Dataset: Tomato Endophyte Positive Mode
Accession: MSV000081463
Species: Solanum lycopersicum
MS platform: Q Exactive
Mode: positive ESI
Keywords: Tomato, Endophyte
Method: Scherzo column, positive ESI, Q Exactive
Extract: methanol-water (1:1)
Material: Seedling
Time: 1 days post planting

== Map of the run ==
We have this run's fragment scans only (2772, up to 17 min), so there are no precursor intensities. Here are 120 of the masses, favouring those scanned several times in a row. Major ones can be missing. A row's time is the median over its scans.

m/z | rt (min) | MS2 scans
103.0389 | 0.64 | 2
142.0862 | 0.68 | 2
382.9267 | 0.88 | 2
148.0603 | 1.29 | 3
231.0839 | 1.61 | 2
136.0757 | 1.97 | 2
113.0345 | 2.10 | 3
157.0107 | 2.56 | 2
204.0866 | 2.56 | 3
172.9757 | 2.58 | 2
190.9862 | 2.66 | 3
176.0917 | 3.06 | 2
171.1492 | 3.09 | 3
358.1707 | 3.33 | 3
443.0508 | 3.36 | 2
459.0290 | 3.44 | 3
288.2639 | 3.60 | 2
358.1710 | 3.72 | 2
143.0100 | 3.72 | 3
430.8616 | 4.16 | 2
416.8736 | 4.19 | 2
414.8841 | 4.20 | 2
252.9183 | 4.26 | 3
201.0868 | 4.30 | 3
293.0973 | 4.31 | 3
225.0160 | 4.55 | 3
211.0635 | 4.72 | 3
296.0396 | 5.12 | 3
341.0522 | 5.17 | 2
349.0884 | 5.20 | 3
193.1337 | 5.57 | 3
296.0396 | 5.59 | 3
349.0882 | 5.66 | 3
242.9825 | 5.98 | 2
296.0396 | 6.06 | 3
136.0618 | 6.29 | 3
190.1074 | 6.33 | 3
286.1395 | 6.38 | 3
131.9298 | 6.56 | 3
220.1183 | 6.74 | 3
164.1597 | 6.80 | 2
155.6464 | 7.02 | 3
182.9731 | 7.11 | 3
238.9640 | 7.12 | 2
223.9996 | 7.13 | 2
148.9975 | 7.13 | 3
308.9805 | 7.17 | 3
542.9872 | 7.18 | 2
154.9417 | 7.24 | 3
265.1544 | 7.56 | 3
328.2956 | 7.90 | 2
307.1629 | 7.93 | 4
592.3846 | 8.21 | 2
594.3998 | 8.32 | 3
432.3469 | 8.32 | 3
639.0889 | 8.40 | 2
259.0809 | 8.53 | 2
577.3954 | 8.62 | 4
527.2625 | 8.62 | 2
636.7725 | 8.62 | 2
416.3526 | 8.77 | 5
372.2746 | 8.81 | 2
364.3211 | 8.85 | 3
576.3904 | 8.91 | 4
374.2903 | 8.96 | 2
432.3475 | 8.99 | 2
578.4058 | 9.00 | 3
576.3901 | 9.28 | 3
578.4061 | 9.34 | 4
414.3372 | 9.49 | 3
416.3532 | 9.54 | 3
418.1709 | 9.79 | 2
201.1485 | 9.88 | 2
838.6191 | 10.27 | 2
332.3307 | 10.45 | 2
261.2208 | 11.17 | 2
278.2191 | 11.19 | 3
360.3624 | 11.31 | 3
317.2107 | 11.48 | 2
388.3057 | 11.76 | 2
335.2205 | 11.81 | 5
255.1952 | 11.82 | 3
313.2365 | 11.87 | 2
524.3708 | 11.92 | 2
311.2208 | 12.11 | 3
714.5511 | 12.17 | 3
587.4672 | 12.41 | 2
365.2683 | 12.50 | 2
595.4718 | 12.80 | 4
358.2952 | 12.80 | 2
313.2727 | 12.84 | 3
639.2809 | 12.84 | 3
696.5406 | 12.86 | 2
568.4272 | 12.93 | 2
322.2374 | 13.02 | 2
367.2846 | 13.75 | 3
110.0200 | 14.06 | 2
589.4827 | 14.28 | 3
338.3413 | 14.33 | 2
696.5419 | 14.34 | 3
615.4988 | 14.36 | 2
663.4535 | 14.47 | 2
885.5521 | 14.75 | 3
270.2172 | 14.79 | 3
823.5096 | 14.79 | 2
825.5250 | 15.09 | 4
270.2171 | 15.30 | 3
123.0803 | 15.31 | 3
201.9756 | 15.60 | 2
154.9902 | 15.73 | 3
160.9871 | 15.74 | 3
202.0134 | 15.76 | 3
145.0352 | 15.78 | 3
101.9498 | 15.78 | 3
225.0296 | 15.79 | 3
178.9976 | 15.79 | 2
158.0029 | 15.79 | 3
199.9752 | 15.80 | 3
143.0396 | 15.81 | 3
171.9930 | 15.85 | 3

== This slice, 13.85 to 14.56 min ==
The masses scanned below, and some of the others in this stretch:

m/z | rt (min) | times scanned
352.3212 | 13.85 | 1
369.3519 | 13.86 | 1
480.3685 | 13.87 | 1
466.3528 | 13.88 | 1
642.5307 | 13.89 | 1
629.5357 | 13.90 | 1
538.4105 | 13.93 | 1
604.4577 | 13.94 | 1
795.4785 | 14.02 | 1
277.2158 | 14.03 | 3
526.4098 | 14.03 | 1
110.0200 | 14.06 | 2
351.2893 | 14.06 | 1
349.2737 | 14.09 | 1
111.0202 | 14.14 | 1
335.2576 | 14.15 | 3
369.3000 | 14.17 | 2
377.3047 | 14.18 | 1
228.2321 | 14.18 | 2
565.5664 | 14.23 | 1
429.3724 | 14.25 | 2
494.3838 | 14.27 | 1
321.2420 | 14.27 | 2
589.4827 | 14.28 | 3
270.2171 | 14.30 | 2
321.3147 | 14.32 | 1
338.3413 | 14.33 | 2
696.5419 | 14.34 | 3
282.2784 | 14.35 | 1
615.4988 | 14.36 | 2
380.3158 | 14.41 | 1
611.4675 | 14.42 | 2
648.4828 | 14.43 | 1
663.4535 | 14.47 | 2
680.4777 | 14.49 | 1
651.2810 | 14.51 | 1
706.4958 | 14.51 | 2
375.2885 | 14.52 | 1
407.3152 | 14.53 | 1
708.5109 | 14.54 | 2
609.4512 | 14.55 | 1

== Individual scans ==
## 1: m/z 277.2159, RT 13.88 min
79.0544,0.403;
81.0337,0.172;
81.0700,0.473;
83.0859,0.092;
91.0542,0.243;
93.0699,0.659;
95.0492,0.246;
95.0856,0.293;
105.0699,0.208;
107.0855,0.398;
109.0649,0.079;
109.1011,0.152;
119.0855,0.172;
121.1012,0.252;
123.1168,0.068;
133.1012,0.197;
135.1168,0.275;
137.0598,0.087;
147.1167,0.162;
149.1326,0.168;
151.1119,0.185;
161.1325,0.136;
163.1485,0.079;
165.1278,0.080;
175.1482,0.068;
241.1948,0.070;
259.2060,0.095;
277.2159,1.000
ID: The ion is C18H29O2+. May be an in-source fragment. Confidence 1.00.
Peaks: 277.2159 C18H29O2+ precursor; 259.2060 C18H27O+ (H2O lost); 241.1948 C18H25+ (2 H2O lost); 175.1482 C13H19+ (C5H10O2 lost); 165.1278 C11H17O+ (C7H12O lost); 163.1485 C12H19+ (C6H10O2 lost); 161.1325 C12H17+ (C6H12O2 lost); 151.1119 C10H15O+ (C8H14O lost); 149.1326 C11H17+ (C7H12O2 lost); 147.1167 C11H15+ (C7H14O2 lost); 137.0598 C8H9O2+ (C10H20 lost); 135.1168 C10H15+ (C8H14O2 lost); 133.1012 C10H13+ (C8H16O2 lost); 123.1168 C9H15+ (C9H14O2 lost); 121.1012 C9H13+ (C9H16O2 lost); 119.0855 C9H11+ (C9H18O2 lost); 109.1011 C8H13+ (C10H16O2 lost); 109.0649 C7H9O+ (C11H20O lost); 107.0855 C8H11+ (C10H18O2 lost); 105.0699 C8H9+ (C10H20O2 lost); 95.0856 C7H11+ (C11H18O2 lost); 95.0492 C6H7O+ (C12H22O lost); 93.0699 C7H9+ (C11H20O2 lost); 91.0542 C7H7+ (C11H22O2 lost); 83.0859 C6H11+ (C12H18O2 lost); 81.0700 C6H9+ (C12H20O2 lost); 81.0337 C5H5O+ (C13H24O lost); 79.0544 C6H7+ (C12H22O2 lost)

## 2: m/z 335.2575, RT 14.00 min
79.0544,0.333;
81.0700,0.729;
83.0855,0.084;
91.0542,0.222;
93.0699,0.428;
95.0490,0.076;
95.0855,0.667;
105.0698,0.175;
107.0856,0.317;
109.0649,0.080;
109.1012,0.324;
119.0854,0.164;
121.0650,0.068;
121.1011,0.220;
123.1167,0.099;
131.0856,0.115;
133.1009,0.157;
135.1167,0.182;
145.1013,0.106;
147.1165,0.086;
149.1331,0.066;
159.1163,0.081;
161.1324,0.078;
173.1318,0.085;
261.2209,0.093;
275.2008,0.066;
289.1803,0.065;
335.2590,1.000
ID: The ion is C21H35O3+. Confidence 1.00.
Peaks: 335.2590 C21H35O3+ precursor; 275.2008 C18H27O2+ (C3H8O lost); 261.2209 C18H29O+ (C3H6O2 lost); 173.1318 C13H17+ (C8H18O3 lost); 161.1324 C12H17+ (C9H18O3 lost); 159.1163 C12H15+ (C9H20O3 lost); 149.1331 C11H17+ (C10H18O3 lost); 147.1165 C11H15+ (C10H20O3 lost); 145.1013 C11H13+ (C10H22O3 lost); 135.1167 C10H15+; 133.1009 C10H13+; 131.0856 C10H11+; 123.1167 C9H15+; 121.1011 C9H13+; 121.0650 C8H9O+; 119.0854 C9H11+; 109.1012 C8H13+; 109.0649 C7H9O+; 107.0856 C8H11+; 105.0698 C8H9+; 95.0855 C7H11+; 95.0490 C6H7O+; 93.0699 C7H9+; 91.0542 C7H7+; 83.0855 C6H11+; 81.0700 C6H9+; 79.0544 C6H7+

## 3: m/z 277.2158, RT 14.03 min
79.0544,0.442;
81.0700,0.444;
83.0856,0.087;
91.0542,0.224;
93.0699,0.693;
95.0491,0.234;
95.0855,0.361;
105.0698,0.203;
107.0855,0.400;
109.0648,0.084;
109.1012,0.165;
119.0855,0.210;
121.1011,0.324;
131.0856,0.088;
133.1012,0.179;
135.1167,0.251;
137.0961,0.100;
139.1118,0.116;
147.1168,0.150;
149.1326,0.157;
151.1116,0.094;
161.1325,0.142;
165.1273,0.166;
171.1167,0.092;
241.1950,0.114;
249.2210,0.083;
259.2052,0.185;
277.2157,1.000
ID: The ion is C18H29O2+. Confidence 1.00.
Peaks: 277.2157 C18H29O2+ precursor; 259.2052 C18H27O+ (H2O lost); 249.2210 C17H29O+ (CO lost); 241.1950 C18H25+ (2 H2O lost); 165.1273 C11H17O+ (C7H12O lost); 161.1325 C12H17+ (C6H12O2 lost); 151.1116 C10H15O+ (C8H14O lost); 149.1326 C11H17+ (C7H12O2 lost); 147.1168 C11H15+ (C7H14O2 lost); 139.1118 C9H15O+ (C9H14O lost); 137.0961 C9H13O+ (C9H16O lost); 135.1167 C10H15+ (C8H14O2 lost); 133.1012 C10H13+ (C8H16O2 lost); 131.0856 C10H11+ (C8H18O2 lost); 121.1011 C9H13+ (C9H16O2 lost); 119.0855 C9H11+ (C9H18O2 lost); 109.1012 C8H13+ (C10H16O2 lost); 109.0648 C7H9O+ (C11H20O lost); 107.0855 C8H11+ (C10H18O2 lost); 105.0698 C8H9+ (C10H20O2 lost); 95.0855 C7H11+ (C11H18O2 lost); 95.0491 C6H7O+ (C12H22O lost); 93.0699 C7H9+ (C11H20O2 lost); 91.0542 C7H7+ (C11H22O2 lost); 83.0856 C6H11+ (C12H18O2 lost); 81.0700 C6H9+ (C12H20O2 lost); 79.0544 C6H7+ (C12H22O2 lost)

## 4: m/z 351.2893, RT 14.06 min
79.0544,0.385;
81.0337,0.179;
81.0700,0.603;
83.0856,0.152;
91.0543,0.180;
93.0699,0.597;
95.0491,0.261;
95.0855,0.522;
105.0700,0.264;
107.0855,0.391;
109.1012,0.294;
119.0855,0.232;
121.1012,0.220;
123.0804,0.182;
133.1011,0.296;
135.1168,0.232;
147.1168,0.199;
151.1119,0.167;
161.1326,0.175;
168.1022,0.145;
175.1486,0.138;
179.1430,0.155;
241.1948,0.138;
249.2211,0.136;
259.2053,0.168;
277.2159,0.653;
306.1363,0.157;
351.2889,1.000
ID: Fragments with one fitting formula: 161.1326 C12H17+, 151.1119 C10H15O+, 147.1168 C11H15+, 135.1168 C10H15+, 133.1011 C10H13+, 123.0804 C8H11O+, 121.1012 C9H13+, 119.0855 C9H11+, 109.1012 C8H13+, 107.0855 C8H11+, 105.0700 C8H9+, 95.0855 C7H11+, 95.0491 C6H7O+, 93.0699 C7H9+, 91.0543 C7H7+, 83.0856 C6H11+, 81.0700 C6H9+, 81.0337 C5H5O+, 79.0544 C6H7+. Possible markers: 91.0543 (benzyl or tropylium).

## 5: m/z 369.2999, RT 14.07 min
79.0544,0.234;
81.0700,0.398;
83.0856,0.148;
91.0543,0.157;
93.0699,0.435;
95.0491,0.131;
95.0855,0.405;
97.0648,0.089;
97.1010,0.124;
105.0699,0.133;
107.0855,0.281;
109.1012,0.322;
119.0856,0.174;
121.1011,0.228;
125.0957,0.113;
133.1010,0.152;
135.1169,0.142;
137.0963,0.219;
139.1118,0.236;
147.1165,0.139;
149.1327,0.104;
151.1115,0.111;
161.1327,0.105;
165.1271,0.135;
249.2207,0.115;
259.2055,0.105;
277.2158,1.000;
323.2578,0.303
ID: Best ion formula, uncertain: C22H41O4+. This scan alone may not settle the call. Confidence 0.79.
Peaks: 323.2578 C20H35O3+ (C2H6O lost); 249.2207 C17H29O+ (C5H12O3 lost); 165.1271 C11H17O+; 161.1327 C12H17+; 151.1115 C10H15O+; 149.1327 C11H17+; 147.1165 C11H15+; 139.1118 C9H15O+; 137.0963 C9H13O+; 135.1169 C10H15+; 133.1010 C10H13+; 125.0957 C8H13O+; 121.1011 C9H13+; 119.0856 C9H11+; 109.1012 C8H13+; 107.0855 C8H11+; 105.0699 C8H9+; 97.1010 C7H13+; 97.0648 C6H9O+; 95.0855 C7H11+; 95.0491 C6H7O+; 93.0699 C7H9+; 91.0543 C7H7+; 83.0856 C6H11+; 81.0700 C6H9+; 79.0544 C6H7+

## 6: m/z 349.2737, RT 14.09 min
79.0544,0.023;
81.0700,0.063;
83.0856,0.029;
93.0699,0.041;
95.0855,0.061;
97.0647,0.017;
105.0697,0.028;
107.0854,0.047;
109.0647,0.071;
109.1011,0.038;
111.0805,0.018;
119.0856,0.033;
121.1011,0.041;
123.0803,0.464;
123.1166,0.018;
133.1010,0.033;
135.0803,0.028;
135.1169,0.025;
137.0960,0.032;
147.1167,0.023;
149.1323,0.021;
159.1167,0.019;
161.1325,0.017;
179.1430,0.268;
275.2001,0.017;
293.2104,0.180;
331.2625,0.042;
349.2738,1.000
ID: C22H37O3+; most likely C22H36O3 as [M+H]+. No structure assigned. Confidence 0.75.
Possible structures for C22H36O3 [M+H]+ (probability): 12,15-Epoxy-13,14-dimethyleicosa-10,12,14-trienoic acid, CCCCCc1oc(C=CCCCCCCCCC(=O)O)c(C)c1C 0.30; other 0.70
Peaks: 349.2738 C22H37O3+ precursor; 331.2625 C22H35O2+ (H2O lost); 293.2104 C18H29O3+ (C4H8 lost); 179.1430 C12H19O+ (C10H18O2 lost); 159.1167 C12H15+ (C10H22O3 lost); 149.1323 C11H17+; 147.1167 C11H15+; 137.0960 C9H13O+; 135.1169 C10H15+; 135.0803 C9H11O+; 133.1010 C10H13+; 123.0803 C8H11O+; 121.1011 C9H13+; 119.0856 C9H11+; 109.1011 C8H13+; 109.0647 C7H9O+; 107.0854 C8H11+; 105.0697 C8H9+; 95.0855 C7H11+; 93.0699 C7H9+; 83.0856 C6H11+; 81.0700 C6H9+; 79.0544 C6H7+

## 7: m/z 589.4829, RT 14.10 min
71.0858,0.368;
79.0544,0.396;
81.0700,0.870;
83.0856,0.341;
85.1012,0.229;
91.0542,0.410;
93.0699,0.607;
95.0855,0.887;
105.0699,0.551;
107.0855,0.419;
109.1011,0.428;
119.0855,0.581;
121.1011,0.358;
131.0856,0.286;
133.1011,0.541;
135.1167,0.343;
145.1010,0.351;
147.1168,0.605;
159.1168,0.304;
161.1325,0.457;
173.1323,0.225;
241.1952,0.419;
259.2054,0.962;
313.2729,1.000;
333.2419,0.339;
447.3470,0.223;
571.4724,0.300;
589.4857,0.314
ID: C37H65O5+; most likely C37H64O5 as [M+H]+. No structure assigned. Confidence 0.91. Likely class: Glycerolipids.
Peaks: 589.4857 C37H65O5+ precursor; 571.4724 C37H63O4+ (H2O lost); 447.3470 C28H47O4+ (C9H18O lost); 333.2419 C21H33O3+; 313.2729 C19H37O3+; 259.2054 C18H27O+; 241.1952 C18H25+; 173.1323 C13H17+; 161.1325 C12H17+; 159.1168 C12H15+; 147.1168 C11H15+; 145.1010 C11H13+; 135.1167 C10H15+; 133.1011 C10H13+; 131.0856 C10H11+; 121.1011 C9H13+; 119.0855 C9H11+; 109.1011 C8H13+; 107.0855 C8H11+; 105.0699 C8H9+; 95.0855 C7H11+; 93.0699 C7H9+; 91.0542 C7H7+; 85.1012 C6H13+; 83.0856 C6H11+; 81.0700 C6H9+; 79.0544 C6H7+; 71.0858 C5H11+

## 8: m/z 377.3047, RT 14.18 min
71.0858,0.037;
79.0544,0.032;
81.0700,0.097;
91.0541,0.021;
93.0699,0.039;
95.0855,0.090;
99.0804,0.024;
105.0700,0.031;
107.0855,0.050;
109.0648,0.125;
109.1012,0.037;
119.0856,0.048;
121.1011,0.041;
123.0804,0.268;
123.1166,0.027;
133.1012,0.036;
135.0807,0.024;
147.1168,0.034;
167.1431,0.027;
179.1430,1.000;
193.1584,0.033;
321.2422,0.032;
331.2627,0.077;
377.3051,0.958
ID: C24H41O3+; most likely C24H40O3 as [M+H]+. No structure assigned. Confidence 0.87. Likely class: Fatty Acyls.
Possible structures for C24H40O3 [M+H]+ (probability): CCCCCc1oc(C=CCCCCCCCCC(=O)OCC)c(C)c1C (in silico) 0.16; other 0.84
Peaks: 377.3051 C24H41O3+ precursor; 331.2627 C22H35O2+ (C2H6O lost); 179.1430 C12H19O+ (C12H22O2 lost); 123.0804 C8H11O+; 121.1011 C9H13+; 119.0856 C9H11+; 109.0648 C7H9O+; 107.0855 C8H11+; 95.0855 C7H11+; 81.0700 C6H9+

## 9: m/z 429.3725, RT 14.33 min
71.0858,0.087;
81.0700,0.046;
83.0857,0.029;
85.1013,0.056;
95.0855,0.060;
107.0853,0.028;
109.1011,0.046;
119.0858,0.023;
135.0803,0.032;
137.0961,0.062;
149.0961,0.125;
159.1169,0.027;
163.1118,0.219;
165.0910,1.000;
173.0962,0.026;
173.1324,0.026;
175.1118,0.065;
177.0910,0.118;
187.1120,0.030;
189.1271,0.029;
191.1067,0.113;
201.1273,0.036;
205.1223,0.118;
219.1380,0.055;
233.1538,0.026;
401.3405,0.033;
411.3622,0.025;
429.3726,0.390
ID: The ion is C29H49O2+. Confidence 0.96. Likely class: Prenol lipids.
Peaks: 429.3726 C29H49O2+ precursor; 219.1380 C14H19O2+; 205.1223 C13H17O2+; 191.1067 C12H15O2+; 177.0910 C11H13O2+; 175.1118 C12H15O+; 165.0910 C10H13O2+; 163.1118 C11H15O+; 149.0961 C10H13O+; 137.0961 C9H13O+; 109.1011 C8H13+; 95.0855 C7H11+; 85.1013 C6H13+; 81.0700 C6H9+; 71.0858 C5H11+

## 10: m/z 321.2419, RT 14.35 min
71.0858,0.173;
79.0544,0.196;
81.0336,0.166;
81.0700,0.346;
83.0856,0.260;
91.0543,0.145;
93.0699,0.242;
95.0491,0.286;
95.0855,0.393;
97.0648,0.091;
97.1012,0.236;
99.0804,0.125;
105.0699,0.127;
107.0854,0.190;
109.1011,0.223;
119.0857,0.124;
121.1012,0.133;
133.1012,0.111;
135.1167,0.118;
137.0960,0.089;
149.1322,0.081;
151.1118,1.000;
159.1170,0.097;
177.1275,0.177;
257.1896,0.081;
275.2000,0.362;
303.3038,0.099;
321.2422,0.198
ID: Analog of FA 18:3;O; mass difference +26.0157, +C2H2. 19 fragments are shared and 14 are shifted. That gives C20H32O3 ([M+H]+). Likely change: C2H2 more (two carbons and a double bond). The link is tentative.
Peaks: 321.2422 C20H33O3+ precursor; 177.1275 C12H17O+ (C8H16O2 lost); 159.1170 C12H15+ (C8H18O3 lost); 151.1118 C10H15O+ (C10H18O2 lost); 149.1322 C11H17+ (C9H16O3 lost); 137.0960 C9H13O+ (C11H20O2 lost); 135.1167 C10H15+ (C10H18O3 lost); 133.1012 C10H13+ (C10H20O3 lost); 121.1012 C9H13+; 119.0857 C9H11+; 109.1011 C8H13+; 107.0854 C8H11+; 105.0699 C8H9+; 99.0804 C6H11O+; 97.1012 C7H13+; 97.0648 C6H9O+; 95.0855 C7H11+; 95.0491 C6H7O+; 93.0699 C7H9+; 91.0543 C7H7+; 83.0856 C6H11+; 81.0700 C6H9+; 81.0336 C5H5O+; 79.0544 C6H7+; 71.0858 C5H11+

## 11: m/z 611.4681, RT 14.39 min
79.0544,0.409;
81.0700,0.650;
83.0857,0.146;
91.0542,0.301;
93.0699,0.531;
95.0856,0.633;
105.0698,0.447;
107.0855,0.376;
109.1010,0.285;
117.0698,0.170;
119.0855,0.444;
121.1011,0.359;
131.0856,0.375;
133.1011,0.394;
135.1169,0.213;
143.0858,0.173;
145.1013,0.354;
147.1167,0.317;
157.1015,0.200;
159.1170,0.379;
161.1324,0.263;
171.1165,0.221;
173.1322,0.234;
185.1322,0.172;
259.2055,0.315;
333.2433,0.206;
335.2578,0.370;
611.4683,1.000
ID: The ion is C39H63O5+. Confidence 0.99.
Peaks: 611.4683 C39H63O5+ precursor; 335.2578 C21H35O3+; 333.2433 C21H33O3+; 259.2055 C18H27O+; 185.1322 C14H17+; 173.1322 C13H17+; 171.1165 C13H15+; 161.1324 C12H17+; 159.1170 C12H15+; 157.1015 C12H13+; 147.1167 C11H15+; 145.1013 C11H13+; 143.0858 C11H11+; 135.1169 C10H15+; 133.1011 C10H13+; 131.0856 C10H11+; 121.1011 C9H13+; 119.0855 C9H11+; 117.0698 C9H9+; 109.1010 C8H13+; 107.0855 C8H11+; 105.0698 C8H9+; 95.0856 C7H11+; 93.0699 C7H9+; 91.0542 C7H7+; 83.0857 C6H11+; 81.0700 C6H9+; 79.0544 C6H7+

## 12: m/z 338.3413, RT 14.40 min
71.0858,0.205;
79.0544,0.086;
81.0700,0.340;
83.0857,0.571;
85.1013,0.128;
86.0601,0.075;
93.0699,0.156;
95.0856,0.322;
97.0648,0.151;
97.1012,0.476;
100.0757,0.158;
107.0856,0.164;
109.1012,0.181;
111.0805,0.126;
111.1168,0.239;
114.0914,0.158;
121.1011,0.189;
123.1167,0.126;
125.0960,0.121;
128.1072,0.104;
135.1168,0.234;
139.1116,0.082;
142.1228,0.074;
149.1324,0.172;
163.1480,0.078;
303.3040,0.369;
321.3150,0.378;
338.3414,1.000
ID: C22H44NO+; most likely C22H43NO as [M+H]+. No structure assigned. Confidence 0.96.
Peaks: 338.3414 C22H44NO+ precursor; 321.3150 C22H41O+ (NH3 lost); 303.3040 C22H39+ (H2O + NH3 lost); 163.1480 C12H19+; 149.1324 C11H17+; 142.1228 C8H16NO+ (C14H28 lost); 139.1116 C9H15O+ (C13H29N lost); 135.1168 C10H15+; 128.1072 C7H14NO+; 125.0960 C8H13O+; 123.1167 C9H15+; 121.1011 C9H13+; 114.0914 C6H12NO+; 111.1168 C8H15+; 111.0805 C7H11O+; 109.1012 C8H13+; 107.0856 C8H11+; 100.0757 C5H10NO+; 97.1012 C7H13+; 97.0648 C6H9O+; 95.0856 C7H11+; 93.0699 C7H9+; 86.0601 C4H8NO+; 85.1013 C6H13+; 83.0857 C6H11+; 81.0700 C6H9+; 79.0544 C6H7+; 71.0858 C5H11+

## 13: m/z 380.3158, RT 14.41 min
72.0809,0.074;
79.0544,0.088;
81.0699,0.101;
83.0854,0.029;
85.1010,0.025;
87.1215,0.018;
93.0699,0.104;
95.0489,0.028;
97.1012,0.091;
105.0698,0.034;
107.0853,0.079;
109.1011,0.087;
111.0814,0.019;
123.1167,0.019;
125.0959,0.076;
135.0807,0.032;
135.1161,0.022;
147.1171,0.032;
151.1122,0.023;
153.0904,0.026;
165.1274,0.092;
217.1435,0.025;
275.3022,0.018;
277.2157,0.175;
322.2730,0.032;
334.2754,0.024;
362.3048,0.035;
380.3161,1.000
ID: The ion is C23H42NO3+. Confidence 0.99.
Peaks: 380.3161 C23H42NO3+ precursor; 362.3048 C23H40NO2+ (H2O lost); 334.2754 C21H36NO2+ (C2H6O lost); 322.2730 C20H36NO2+ (C3H6O lost); 277.2157 C18H29O2+ (C5H13NO lost); 165.1274 C11H17O+; 153.0904 C9H13O2+; 151.1122 C10H15O+; 147.1171 C11H15+; 135.1161 C10H15+; 135.0807 C9H11O+; 125.0959 C8H13O+; 123.1167 C9H15+; 111.0814 C7H11O+; 109.1011 C8H13+; 107.0853 C8H11+; 105.0698 C8H9+; 97.1012 C7H13+; 95.0489 C6H7O+; 93.0699 C7H9+; 85.1010 C6H13+; 83.0854 C6H11+; 81.0699 C6H9+; 79.0544 C6H7+; 72.0809 C4H10N+

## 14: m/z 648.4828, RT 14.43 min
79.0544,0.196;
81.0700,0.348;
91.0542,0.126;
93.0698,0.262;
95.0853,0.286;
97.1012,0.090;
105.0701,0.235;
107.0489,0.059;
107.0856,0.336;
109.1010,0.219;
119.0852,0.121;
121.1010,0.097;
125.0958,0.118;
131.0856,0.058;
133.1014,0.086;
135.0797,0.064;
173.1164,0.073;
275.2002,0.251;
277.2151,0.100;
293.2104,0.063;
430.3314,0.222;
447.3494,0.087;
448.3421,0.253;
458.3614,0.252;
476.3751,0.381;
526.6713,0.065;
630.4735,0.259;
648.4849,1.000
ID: Best ion formula, uncertain: C38H66NO7+. Confidence 0.57.
Peaks: 648.4849 C38H66NO7+ precursor; 630.4735 C38H64NO6+ (H2O lost); 476.3751 C29H50NO4+ (C9H16O3 lost); 458.3614 C29H48NO3+ (C9H18O4 lost); 448.3421 C27H46NO4+; 430.3314 C27H44NO3+; 293.2104 C18H29O3+; 277.2151 C18H29O2+; 275.2002 C18H27O2+; 173.1164 C9H17O3+; 135.0797 C9H11O+; 133.1014 C10H13+; 131.0856 C10H11+; 125.0958 C8H13O+; 121.1010 C9H13+; 119.0852 C9H11+; 109.1010 C8H13+; 107.0856 C8H11+; 107.0489 C7H7O+; 105.0701 C8H9+; 97.1012 C7H13+; 95.0853 C7H11+; 93.0698 C7H9+; 91.0542 C7H7+; 81.0700 C6H9+; 79.0544 C6H7+

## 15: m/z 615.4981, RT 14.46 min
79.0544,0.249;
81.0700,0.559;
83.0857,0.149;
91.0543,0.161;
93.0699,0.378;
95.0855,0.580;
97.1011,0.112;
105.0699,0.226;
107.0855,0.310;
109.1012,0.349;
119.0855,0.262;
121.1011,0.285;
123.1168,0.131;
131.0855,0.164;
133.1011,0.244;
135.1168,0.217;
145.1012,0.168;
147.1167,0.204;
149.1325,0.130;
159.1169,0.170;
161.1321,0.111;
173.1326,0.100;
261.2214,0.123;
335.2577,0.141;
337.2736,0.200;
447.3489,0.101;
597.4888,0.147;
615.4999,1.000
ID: The ion is C39H67O5+. Confidence 0.99.
Peaks: 615.4999 C39H67O5+ precursor; 597.4888 C39H65O4+ (H2O lost); 447.3489 C28H47O4+ (C11H20O lost); 337.2736 C21H37O3+; 335.2577 C21H35O3+; 261.2214 C18H29O+; 173.1326 C13H17+; 161.1321 C12H17+; 159.1169 C12H15+; 149.1325 C11H17+; 147.1167 C11H15+; 145.1012 C11H13+; 135.1168 C10H15+; 133.1011 C10H13+; 131.0855 C10H11+; 123.1168 C9H15+; 121.1011 C9H13+; 119.0855 C9H11+; 109.1012 C8H13+; 107.0855 C8H11+; 105.0699 C8H9+; 97.1011 C7H13+; 95.0855 C7H11+; 93.0699 C7H9+; 91.0543 C7H7+; 83.0857 C6H11+; 81.0700 C6H9+; 79.0544 C6H7+

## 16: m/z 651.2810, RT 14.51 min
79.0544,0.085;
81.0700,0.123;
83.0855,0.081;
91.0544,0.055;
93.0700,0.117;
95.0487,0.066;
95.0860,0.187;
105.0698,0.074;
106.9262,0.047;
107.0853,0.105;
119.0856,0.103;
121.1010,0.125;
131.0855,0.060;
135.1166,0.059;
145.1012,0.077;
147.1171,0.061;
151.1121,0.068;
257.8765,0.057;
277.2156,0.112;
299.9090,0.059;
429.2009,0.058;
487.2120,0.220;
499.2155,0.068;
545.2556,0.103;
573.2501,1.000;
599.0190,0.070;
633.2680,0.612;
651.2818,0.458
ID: C37H39N4O7+; most likely C37H38N4O7 as [M+H]+. No structure assigned. Confidence 0.89. Likely class: Tetrapyrroles and derivatives.
Peaks: 651.2818 C37H39N4O7+ precursor; 633.2680 C37H37N4O6+ (H2O lost); 573.2501 C35H33N4O4+ (C2H6O3 lost); 429.2009 C23H29N2O6+; 277.2156 C18H29O2+; 151.1121 C10H15O+; 147.1171 C11H15+; 145.1012 C11H13+; 135.1166 C10H15+; 131.0855 C10H11+; 121.1010 C9H13+; 119.0856 C9H11+; 107.0853 C8H11+; 105.0698 C8H9+; 95.0860 C7H11+; 95.0487 C6H7O+; 93.0700 C7H9+; 91.0544 C7H7+; 83.0855 C6H11+; 81.0700 C6H9+; 79.0544 C6H7+

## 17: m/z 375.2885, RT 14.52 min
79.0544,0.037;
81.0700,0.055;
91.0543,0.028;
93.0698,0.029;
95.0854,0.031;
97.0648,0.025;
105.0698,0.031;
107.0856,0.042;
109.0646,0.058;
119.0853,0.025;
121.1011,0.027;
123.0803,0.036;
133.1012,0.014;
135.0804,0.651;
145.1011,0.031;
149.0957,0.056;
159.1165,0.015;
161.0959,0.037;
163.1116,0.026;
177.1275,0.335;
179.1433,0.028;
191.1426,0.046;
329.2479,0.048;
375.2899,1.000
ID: The ion is C24H39O3+. Confidence 0.96. Likely class: Fatty Acyls.
Peaks: 375.2899 C24H39O3+ precursor; 329.2479 C22H33O2+ (C2H6O lost); 191.1426 C13H19O+ (C11H20O2 lost); 179.1433 C12H19O+ (C12H20O2 lost); 177.1275 C12H17O+ (C12H22O2 lost); 161.0959 C11H13O+; 149.0957 C10H13O+; 145.1011 C11H13+; 135.0804 C9H11O+; 123.0803 C8H11O+; 121.1011 C9H13+; 109.0646 C7H9O+; 107.0856 C8H11+; 105.0698 C8H9+; 95.0854 C7H11+; 93.0698 C7H9+; 91.0543 C7H7+; 81.0700 C6H9+; 79.0544 C6H7+

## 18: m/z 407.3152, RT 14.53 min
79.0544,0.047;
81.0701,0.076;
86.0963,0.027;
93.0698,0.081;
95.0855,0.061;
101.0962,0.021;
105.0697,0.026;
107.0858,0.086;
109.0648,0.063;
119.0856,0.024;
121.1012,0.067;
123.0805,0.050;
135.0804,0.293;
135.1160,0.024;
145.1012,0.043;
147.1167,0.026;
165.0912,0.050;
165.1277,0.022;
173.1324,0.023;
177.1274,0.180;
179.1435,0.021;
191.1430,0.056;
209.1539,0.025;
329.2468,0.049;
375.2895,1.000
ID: The ion is C25H43O4+. Confidence 0.97.
Peaks: 375.2895 C24H39O3+ (CH4O lost); 329.2468 C22H33O2+; 191.1430 C13H19O+; 177.1274 C12H17O+; 165.0912 C10H13O2+; 145.1012 C11H13+; 135.0804 C9H11O+; 123.0805 C8H11O+; 121.1012 C9H13+; 109.0648 C7H9O+; 107.0858 C8H11+; 95.0855 C7H11+; 93.0698 C7H9+; 81.0701 C6H9+; 79.0544 C6H7+

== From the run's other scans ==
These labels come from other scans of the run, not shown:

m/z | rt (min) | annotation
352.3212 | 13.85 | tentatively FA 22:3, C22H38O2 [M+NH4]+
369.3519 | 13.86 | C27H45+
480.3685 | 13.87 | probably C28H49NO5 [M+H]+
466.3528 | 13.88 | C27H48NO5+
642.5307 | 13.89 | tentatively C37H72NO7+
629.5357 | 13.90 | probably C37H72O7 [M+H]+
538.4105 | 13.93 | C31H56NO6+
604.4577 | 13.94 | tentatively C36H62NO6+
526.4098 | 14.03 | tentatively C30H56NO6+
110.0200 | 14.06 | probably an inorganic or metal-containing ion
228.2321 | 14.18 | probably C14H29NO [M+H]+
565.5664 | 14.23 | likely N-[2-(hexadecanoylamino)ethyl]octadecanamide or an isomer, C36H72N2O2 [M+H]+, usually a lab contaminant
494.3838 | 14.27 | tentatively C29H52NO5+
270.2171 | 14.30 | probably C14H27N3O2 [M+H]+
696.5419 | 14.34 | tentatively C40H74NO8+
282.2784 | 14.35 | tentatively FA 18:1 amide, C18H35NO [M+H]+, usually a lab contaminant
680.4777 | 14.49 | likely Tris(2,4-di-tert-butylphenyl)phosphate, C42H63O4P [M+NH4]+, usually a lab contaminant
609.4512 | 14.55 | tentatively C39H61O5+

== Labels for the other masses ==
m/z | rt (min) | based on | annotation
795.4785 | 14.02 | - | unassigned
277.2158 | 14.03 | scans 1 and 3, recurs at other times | C18H29O2+ (perhaps background, or a peak's tail)
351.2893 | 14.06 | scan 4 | unassigned
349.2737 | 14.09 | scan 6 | probably C22H36O3 [M+H]+
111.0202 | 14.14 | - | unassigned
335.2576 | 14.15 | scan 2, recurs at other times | C21H35O3+ (perhaps background, or a peak's tail)
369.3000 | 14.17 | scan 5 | tentatively C22H41O4+
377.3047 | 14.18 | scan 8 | probably C24H40O3 [M+H]+
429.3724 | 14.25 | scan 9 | C29H49O2+
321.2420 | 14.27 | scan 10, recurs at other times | probably C20H32O3 [M+H]+ (perhaps background, or a peak's tail)
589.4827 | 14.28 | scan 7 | probably C37H64O5 [M+H]+
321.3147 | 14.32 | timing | probably [M+H-NH3]+ of the molecule that gives 338.3413 (C22H43NO)
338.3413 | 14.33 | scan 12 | probably C22H43NO [M+H]+
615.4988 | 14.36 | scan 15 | C39H67O5+
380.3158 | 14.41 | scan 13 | C23H42NO3+
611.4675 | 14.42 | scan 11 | C39H63O5+
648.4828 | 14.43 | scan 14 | tentatively C38H66NO7+
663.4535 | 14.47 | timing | probably [M+H]+ of the molecule that gives 680.4777 (likely Tris(2,4-di-tert-butylphenyl)phosphate), usually a lab contaminant
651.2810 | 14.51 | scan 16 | probably C37H38N4O7 [M+H]+
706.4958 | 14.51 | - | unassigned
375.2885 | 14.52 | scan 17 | C24H39O3+
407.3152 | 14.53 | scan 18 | C25H43O4+
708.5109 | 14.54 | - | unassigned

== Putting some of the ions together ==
- At 14.33 min, 2 masses probably come from one molecule, C22H43NO: 338.3413 [M+H]+ and 321.3147 [M+H-NH3]+.
- At 14.49 min, 2 masses probably come from one molecule, likely Tris(2,4-di-tert-butylphenyl)phosphate (C42H63O4P), usually a lab contaminant: 680.4777 [M+NH4]+ and 663.4535 [M+H]+.